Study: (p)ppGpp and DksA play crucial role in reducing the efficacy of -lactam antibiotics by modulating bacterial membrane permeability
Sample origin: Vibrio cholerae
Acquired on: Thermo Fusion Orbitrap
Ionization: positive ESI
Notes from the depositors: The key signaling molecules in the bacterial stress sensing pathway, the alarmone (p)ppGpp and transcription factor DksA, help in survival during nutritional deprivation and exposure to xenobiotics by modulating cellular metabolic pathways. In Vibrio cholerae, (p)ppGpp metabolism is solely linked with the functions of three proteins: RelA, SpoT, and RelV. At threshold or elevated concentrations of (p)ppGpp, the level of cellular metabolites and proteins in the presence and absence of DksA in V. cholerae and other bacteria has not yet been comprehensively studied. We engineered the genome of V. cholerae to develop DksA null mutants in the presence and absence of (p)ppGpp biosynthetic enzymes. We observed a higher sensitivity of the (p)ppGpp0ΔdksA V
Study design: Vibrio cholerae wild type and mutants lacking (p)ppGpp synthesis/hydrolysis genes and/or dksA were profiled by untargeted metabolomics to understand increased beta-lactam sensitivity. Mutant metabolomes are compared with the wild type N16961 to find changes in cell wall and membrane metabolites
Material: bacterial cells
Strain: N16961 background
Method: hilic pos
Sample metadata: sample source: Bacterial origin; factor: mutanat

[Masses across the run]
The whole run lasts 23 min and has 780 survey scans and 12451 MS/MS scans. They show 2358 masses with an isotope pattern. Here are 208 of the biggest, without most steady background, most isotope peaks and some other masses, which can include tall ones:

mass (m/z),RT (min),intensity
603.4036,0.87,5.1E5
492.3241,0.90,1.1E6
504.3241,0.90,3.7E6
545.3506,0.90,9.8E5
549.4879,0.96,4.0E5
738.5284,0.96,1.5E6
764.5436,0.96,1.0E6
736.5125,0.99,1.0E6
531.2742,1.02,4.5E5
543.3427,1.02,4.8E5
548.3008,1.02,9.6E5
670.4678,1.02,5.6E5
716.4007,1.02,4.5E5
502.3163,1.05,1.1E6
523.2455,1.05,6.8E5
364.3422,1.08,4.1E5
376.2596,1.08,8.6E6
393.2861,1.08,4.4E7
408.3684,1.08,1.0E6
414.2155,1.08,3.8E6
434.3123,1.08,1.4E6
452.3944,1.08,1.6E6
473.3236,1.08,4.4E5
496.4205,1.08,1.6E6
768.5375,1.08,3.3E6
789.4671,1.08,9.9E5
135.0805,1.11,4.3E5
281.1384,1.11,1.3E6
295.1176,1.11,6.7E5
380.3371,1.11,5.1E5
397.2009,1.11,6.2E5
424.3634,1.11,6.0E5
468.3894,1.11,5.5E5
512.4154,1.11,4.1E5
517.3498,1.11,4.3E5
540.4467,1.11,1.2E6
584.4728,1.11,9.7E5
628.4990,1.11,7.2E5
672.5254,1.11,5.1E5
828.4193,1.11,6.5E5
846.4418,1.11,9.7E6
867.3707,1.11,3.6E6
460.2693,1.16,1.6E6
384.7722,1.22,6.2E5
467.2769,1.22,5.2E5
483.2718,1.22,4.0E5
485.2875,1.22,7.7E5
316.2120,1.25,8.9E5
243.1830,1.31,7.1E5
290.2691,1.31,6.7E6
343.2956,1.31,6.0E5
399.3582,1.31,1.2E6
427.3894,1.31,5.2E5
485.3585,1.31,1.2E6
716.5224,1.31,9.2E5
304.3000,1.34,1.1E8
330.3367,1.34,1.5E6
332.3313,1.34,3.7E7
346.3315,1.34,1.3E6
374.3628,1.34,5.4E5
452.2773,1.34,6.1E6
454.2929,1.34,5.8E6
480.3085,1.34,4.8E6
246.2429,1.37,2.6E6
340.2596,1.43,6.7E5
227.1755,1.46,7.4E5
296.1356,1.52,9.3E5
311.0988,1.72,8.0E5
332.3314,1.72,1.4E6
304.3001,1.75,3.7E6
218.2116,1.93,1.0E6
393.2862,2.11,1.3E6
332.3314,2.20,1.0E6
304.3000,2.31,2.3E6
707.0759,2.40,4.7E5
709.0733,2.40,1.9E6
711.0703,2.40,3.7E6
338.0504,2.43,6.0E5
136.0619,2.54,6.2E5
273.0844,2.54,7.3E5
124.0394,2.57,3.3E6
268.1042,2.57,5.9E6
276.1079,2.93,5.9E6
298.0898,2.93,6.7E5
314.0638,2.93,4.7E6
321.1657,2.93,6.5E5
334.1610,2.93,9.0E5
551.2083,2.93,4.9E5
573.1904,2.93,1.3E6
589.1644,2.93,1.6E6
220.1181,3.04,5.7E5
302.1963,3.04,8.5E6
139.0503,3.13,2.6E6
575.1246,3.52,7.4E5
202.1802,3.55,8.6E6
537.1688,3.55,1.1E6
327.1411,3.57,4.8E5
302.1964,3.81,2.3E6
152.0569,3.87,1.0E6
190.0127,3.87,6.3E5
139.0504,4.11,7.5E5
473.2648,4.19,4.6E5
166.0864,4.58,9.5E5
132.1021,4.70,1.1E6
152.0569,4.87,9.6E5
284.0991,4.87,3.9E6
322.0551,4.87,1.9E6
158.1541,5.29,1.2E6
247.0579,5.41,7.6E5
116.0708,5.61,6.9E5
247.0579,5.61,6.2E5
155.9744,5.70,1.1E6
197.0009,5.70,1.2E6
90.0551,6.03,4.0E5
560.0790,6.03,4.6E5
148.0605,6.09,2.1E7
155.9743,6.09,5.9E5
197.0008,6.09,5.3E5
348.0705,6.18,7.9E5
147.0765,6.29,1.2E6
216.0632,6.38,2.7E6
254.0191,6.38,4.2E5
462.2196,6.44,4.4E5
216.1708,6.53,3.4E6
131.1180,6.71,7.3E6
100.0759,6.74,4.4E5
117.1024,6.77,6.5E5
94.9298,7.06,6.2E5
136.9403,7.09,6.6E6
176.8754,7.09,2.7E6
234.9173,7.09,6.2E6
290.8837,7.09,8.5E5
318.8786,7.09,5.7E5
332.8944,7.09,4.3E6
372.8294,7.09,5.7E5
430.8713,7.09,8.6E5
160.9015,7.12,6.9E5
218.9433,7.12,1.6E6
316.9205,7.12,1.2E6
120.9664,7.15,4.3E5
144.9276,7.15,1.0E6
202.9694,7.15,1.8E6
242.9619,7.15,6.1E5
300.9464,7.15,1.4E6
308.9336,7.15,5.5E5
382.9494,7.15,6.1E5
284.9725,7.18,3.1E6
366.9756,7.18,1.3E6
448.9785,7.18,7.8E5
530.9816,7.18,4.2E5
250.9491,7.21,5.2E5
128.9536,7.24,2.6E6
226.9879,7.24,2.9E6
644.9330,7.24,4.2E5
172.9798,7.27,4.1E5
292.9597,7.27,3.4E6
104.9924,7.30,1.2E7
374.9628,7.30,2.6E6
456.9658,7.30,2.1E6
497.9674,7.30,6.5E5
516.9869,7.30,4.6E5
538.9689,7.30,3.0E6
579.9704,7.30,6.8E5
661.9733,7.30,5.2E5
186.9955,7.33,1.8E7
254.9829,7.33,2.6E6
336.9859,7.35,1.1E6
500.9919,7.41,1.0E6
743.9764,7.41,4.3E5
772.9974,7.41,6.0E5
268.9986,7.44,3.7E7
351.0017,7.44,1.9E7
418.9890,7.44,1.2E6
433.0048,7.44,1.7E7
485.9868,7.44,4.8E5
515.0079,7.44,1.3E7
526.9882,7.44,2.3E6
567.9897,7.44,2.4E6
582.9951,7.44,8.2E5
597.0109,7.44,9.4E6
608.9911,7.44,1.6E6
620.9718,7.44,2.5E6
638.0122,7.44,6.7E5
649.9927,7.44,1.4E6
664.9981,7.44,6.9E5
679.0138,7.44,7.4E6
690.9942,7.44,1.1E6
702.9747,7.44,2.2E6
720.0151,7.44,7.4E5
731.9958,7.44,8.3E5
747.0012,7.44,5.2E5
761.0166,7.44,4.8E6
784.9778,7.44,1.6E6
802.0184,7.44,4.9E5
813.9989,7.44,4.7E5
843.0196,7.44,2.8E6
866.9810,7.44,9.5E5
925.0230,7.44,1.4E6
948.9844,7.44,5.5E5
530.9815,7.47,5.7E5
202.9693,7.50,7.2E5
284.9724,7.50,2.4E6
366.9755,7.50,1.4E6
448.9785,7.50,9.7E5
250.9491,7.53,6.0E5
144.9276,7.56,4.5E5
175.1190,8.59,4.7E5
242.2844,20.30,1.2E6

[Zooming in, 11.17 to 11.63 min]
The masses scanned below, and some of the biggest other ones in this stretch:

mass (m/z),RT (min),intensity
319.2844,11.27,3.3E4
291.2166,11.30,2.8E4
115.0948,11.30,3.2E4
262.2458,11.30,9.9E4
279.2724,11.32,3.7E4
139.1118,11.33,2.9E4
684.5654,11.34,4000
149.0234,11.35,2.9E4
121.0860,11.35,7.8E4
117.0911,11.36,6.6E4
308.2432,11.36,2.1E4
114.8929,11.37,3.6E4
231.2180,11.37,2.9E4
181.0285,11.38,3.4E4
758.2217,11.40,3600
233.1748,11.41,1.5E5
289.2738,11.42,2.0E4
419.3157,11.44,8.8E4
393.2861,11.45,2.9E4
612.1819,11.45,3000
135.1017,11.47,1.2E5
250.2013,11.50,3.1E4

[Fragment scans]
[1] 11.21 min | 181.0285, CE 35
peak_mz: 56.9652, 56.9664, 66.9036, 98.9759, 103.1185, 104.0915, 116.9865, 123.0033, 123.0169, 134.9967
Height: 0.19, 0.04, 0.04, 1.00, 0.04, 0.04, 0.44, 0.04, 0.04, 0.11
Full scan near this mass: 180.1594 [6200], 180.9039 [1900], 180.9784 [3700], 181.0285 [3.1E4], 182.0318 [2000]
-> Likely inorganic or metal-containing ion.

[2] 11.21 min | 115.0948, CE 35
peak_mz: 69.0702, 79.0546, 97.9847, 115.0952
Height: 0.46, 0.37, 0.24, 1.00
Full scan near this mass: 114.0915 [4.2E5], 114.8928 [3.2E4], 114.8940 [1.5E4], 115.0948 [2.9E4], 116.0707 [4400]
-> Composition C6H12NO+; not identified further. The selected precursor is its M+1 isotope peak. The spectrum may be mixed.

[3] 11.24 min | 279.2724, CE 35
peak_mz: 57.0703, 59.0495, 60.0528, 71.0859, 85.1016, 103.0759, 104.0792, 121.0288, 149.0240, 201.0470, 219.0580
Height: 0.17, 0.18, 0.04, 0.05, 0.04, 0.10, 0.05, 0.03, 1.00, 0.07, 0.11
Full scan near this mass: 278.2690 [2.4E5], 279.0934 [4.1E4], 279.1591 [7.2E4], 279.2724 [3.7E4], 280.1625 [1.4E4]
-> Composition C15H36NO3+; not identified further. The selected precursor is its M+1 isotope peak. The spectrum may be mixed.

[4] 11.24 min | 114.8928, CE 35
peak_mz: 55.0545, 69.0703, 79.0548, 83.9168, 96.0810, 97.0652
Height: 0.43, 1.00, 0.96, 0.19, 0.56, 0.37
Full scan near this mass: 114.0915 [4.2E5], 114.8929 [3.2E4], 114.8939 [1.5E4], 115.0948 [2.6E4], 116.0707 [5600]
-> No formula scored well. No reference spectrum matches. The spectrum may be mixed.

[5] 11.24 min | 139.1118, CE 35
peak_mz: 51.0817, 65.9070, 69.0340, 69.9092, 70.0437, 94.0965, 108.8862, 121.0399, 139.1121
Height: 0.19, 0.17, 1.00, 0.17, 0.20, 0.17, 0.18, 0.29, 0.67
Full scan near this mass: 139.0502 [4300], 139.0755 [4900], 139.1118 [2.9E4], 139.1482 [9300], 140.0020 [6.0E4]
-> [M+H]+ of C9H14O; best candidate, uncertain: Isophorone, CC1=CC(=O)CC(C)(C)C1.

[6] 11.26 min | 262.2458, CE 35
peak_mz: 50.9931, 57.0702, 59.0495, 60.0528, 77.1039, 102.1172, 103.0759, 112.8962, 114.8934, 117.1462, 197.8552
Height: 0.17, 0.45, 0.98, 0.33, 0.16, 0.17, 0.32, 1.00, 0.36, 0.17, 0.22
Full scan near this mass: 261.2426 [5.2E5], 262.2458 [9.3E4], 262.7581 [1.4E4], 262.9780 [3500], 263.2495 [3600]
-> Composition C15H33O3+; not identified further. The selected precursor is its M+1 isotope peak.

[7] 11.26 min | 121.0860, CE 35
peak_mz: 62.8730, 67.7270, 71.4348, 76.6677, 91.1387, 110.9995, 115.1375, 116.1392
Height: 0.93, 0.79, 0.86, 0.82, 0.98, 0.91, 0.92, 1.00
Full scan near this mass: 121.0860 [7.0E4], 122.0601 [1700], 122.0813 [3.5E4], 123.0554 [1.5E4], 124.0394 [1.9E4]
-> Ion formula probably C5H13O3+. Much of the strong signal is not assigned to this ion.

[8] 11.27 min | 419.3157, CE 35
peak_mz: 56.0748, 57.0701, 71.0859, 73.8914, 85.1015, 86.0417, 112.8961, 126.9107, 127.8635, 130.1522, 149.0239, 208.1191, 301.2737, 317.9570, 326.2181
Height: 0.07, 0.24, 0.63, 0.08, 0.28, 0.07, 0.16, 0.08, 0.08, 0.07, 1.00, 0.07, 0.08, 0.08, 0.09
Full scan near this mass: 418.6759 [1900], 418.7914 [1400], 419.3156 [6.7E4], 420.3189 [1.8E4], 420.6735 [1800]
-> Candidate ion formulas, none certain: C26H43O4+, score 0.66. Under C26H43O4+: assigned ions: 149.0239 C8H5O3+, 85.1015 C6H13+, 71.0859 C5H11+, 57.0701 C4H9+. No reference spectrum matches.

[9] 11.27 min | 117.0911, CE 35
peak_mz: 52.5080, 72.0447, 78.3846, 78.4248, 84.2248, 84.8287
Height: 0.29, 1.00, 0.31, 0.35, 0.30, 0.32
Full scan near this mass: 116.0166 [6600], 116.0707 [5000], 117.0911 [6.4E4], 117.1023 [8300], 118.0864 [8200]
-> Composition C6H13O2+; not identified further. This scan alone may not settle the call. Much of the strong signal is not assigned to this ion.

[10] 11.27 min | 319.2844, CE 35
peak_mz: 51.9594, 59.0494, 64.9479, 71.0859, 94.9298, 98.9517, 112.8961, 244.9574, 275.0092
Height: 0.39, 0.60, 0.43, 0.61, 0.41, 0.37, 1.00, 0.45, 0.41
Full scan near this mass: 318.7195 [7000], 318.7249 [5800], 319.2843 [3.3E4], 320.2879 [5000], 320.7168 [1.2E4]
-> Ion formula probably C18H39O4+. Another ion of the same compound would help confirm this. Much of the strong signal is not assigned to this ion.

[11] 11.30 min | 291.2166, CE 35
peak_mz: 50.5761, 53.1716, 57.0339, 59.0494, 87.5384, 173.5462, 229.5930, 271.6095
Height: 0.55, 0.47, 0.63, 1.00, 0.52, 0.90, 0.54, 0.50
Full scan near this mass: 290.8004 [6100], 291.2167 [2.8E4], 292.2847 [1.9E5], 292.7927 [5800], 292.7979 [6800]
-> Ion formula probably C15H31O5+. This scan alone may not settle the call. Much of the strong signal is not assigned to this ion.

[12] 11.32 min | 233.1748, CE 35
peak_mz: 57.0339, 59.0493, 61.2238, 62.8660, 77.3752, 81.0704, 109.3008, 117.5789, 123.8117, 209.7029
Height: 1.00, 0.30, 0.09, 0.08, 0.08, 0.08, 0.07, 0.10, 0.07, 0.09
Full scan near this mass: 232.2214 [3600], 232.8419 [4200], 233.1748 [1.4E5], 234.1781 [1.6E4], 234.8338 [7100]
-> Composition C12H25O4+; not identified further.
Peaks:
- m/z 57.0339 C3H5O+ (loss of C9H20O3)
- m/z 59.0493 C3H7O+ (loss of C9H18O3)
- m/z 81.0704 C6H9+
Ranked candidates:
- C=CCOCC(C)OCC(C)OCC(C)O as [M+H]+ 5%
- Tetrapropylene glycol, CC(O)COC(C)COC(C)COC(C)CO as [M+H-H2O]+ 5%
- other 90%

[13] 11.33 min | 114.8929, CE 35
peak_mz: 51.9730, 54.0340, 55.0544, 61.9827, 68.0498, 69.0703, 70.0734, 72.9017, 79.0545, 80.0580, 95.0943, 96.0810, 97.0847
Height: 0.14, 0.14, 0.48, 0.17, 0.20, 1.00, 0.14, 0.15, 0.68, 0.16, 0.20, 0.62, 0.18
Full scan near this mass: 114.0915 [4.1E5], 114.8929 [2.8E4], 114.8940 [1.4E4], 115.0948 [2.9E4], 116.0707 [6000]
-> No formula scored well. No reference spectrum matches. The spectrum may be mixed.

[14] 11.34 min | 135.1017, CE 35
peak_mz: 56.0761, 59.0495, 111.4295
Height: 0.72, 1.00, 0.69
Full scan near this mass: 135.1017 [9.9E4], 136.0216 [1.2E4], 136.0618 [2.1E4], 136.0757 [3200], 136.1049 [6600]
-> Composition C6H15O3+; not identified further. This scan alone may not settle the call. Much of the strong signal is not assigned to this ion.

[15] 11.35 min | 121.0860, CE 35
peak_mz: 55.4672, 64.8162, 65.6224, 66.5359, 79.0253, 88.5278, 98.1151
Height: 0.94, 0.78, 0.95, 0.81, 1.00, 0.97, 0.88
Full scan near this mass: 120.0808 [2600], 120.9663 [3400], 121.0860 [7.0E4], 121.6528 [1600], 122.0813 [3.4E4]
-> Ion formula probably C5H13O3+. This scan alone may not settle the call. Much of the strong signal is not assigned to this ion.

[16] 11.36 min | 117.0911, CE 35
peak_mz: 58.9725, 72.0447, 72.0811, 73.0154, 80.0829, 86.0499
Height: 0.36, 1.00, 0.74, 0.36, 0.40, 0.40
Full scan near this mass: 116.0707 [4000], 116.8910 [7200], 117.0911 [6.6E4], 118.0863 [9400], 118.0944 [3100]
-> C6H13O2+; most likely C6H12O2 as [M+H]+. No structure assigned. Much of the strong signal is not assigned to this ion.

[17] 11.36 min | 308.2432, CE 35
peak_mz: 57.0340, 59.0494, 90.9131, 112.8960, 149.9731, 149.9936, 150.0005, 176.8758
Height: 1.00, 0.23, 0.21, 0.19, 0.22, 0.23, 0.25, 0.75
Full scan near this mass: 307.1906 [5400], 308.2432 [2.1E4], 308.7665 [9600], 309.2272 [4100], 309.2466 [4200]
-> Composition C15H34NO5+; not identified further. Another ion of the same compound would help confirm this. Much of the strong signal is not assigned to this ion.

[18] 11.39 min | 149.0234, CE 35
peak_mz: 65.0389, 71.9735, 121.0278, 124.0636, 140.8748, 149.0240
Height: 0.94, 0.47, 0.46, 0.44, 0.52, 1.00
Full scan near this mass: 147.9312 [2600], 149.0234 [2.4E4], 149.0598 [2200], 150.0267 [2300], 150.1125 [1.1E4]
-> Composition C8H5O3+; not identified further.

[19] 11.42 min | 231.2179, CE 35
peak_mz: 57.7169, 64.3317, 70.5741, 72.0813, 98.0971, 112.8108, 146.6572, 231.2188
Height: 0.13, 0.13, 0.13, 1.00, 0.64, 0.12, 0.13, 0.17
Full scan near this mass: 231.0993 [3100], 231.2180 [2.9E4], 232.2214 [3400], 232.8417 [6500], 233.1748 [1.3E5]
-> C11H27N4O+; most likely C11H26N4O as [M+H]+. No structure assigned.
Peaks:
- m/z 72.0813 C4H10N+ (loss of C7H17N3O)
- m/z 98.0971 C6H12N+ (loss of C5H15N3O)
- m/z 231.2188 C11H27N4O+ (precursor)

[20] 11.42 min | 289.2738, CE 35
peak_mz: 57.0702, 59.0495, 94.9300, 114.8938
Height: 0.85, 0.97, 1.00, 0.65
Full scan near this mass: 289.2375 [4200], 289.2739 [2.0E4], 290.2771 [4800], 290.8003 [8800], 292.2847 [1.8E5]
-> Ion formula probably C17H37O3+.
Peaks:
- m/z 57.0702 C4H9+
- m/z 59.0495 C3H7O+
Ranked candidates for C17H36O3 [M+H]+:
- CCCCCCCCCCCOCC(C)OCC(C)O (in silico) 8%
- 1-[2-(2-methoxyethoxy)ethoxy]dodecane, CCCCCCCCCCCCOCCOCCOC 6%
- 3-(2-dodecoxyethoxy)propan-1-ol, CCCCCCCCCCCCOCCOCCCO 5%
- CCCCCCCCCCCCOCCOCC(C)O (in silico) 4%
- other 77%

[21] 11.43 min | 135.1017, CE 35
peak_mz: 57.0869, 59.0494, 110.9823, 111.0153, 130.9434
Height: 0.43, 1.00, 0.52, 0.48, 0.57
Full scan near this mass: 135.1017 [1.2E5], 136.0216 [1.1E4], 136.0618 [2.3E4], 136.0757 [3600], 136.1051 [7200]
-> C6H15O3+; most likely C6H14O3 as [M+H]+. No structure assigned. Much of the strong signal is not assigned to this ion.

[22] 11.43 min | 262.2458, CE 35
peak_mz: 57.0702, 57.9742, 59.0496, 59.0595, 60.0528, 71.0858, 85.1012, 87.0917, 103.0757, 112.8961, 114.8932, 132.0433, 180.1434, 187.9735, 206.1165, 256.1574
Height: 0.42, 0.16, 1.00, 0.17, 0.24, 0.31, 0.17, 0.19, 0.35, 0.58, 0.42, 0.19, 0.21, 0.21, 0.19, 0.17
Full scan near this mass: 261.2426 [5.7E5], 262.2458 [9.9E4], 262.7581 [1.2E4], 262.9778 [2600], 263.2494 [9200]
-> Composition C15H33O3+; not identified further. The selected precursor is its M+1 isotope peak.

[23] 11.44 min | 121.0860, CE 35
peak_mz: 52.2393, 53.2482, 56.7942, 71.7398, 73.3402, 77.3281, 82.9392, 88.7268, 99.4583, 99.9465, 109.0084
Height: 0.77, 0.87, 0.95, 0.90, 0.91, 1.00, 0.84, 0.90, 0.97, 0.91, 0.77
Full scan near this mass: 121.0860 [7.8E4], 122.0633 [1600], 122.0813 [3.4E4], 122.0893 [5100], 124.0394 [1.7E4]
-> Ion formula probably C5H13O3+. Much of the strong signal is not assigned to this ion.

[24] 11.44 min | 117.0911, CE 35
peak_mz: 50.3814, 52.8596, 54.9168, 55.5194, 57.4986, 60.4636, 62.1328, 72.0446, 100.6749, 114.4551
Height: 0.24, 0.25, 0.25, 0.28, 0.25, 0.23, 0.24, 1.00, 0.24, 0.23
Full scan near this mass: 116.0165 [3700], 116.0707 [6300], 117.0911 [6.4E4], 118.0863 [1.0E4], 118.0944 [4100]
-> Composition C6H13O2+; not identified further. This scan alone may not settle the call. Much of the strong signal is not assigned to this ion.

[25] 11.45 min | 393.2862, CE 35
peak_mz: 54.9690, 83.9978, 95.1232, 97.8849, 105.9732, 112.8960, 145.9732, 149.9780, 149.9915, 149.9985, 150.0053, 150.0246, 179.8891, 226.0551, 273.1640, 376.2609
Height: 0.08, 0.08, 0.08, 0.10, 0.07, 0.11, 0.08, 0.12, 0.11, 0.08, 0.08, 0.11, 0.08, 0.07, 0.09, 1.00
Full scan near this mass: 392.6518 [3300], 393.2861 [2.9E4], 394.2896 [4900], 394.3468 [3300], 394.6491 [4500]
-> [M+NH4]+ of C21H33N3O3; best candidate, uncertain: CC(C)(C)C(=O)Nc1cc(NC(=O)C(C)(C)C)cc(NC(=O)C(C)(C)C)c1. Class: Benzene and substituted derivatives. This scan alone may not settle the call.
Peaks:
- m/z 376.2609 C21H34N3O3+ (loss of NH3)
Ranked candidates for C21H33N3O3 [M+NH4]+:
- CC(C)(C)C(=O)Nc1cc(NC(=O)C(C)(C)C)cc(NC(=O)C(C)(C)C)c1 55%
- other 45%

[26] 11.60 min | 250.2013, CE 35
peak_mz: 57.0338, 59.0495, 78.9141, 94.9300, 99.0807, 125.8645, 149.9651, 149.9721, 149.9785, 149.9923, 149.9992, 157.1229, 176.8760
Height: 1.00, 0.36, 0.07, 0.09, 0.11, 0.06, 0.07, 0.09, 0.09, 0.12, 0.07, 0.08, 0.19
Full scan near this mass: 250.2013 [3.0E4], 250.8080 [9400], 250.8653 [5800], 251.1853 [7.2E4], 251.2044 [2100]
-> Composition C12H28NO4+; not identified further. Another ion of the same compound would help confirm this.
Peaks:
- m/z 57.0338 C3H5O+
- m/z 59.0495 C3H7O+ (loss of C9H21NO3)
- m/z 99.0807 C6H11O+
- m/z 157.1229 C9H17O2+

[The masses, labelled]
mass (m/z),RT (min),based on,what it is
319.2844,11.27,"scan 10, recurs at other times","tentatively C18H39O4+ (the spectrum may be mixed) (perhaps background, or a peak's tail)"
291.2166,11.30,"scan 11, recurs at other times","tentatively C15H31O5+ (the spectrum may be mixed) (perhaps background, or a peak's tail)"
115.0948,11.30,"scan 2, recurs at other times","perhaps an isotope peak of C6H12NO+ (perhaps background, or a peak's tail)"
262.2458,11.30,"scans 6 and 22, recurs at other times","perhaps an isotope peak of C15H33O3+ (perhaps background, or a peak's tail)"
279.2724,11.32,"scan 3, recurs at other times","perhaps an isotope peak of C15H36NO3+ (perhaps background, or a peak's tail)"
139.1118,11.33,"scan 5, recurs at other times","tentatively Isophorone, C9H14O [M+H]+ (perhaps background, or a peak's tail)"
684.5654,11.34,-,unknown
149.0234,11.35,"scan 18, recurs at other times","probably C8H5O3+ (perhaps background, or a peak's tail)"
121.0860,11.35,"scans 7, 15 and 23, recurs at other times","tentatively C5H13O3+ (the spectrum may be mixed) (perhaps background, or a peak's tail)"
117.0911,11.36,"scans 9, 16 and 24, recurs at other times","probably C6H12O2 [M+H]+ (the spectrum may be mixed) (perhaps background, or a peak's tail)"
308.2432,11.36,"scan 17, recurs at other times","probably C15H34NO5+ (the spectrum may be mixed) (perhaps background, or a peak's tail)"
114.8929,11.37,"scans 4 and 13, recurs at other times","unknown (perhaps background, or a peak's tail)"
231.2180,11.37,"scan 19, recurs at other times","probably C11H26N4O [M+H]+ (perhaps background, or a peak's tail)"
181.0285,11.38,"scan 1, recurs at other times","probably an inorganic or metal-containing ion (perhaps background, or a peak's tail)"
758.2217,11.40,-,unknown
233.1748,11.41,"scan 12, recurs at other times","C12H25O4+ (perhaps background, or a peak's tail)"
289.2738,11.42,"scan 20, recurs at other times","tentatively C17H37O3+ (perhaps background, or a peak's tail)"
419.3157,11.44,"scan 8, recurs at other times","unknown (perhaps background, or a peak's tail)"
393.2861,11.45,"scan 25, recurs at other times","tentatively CC(C)(C)C(=O)Nc1cc(NC(=O)C(C)(C)C)cc(NC(=O)C(C)(C)C)c1, C21H33N3O3 [M+NH4]+, usually a lab contaminant (perhaps background, or a peak's tail)"
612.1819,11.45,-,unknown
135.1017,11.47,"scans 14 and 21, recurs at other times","probably C6H14O3 [M+H]+ (the spectrum may be mixed) (perhaps background, or a peak's tail)"
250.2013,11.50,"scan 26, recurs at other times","probably C12H28NO4+ (perhaps background, or a peak's tail)"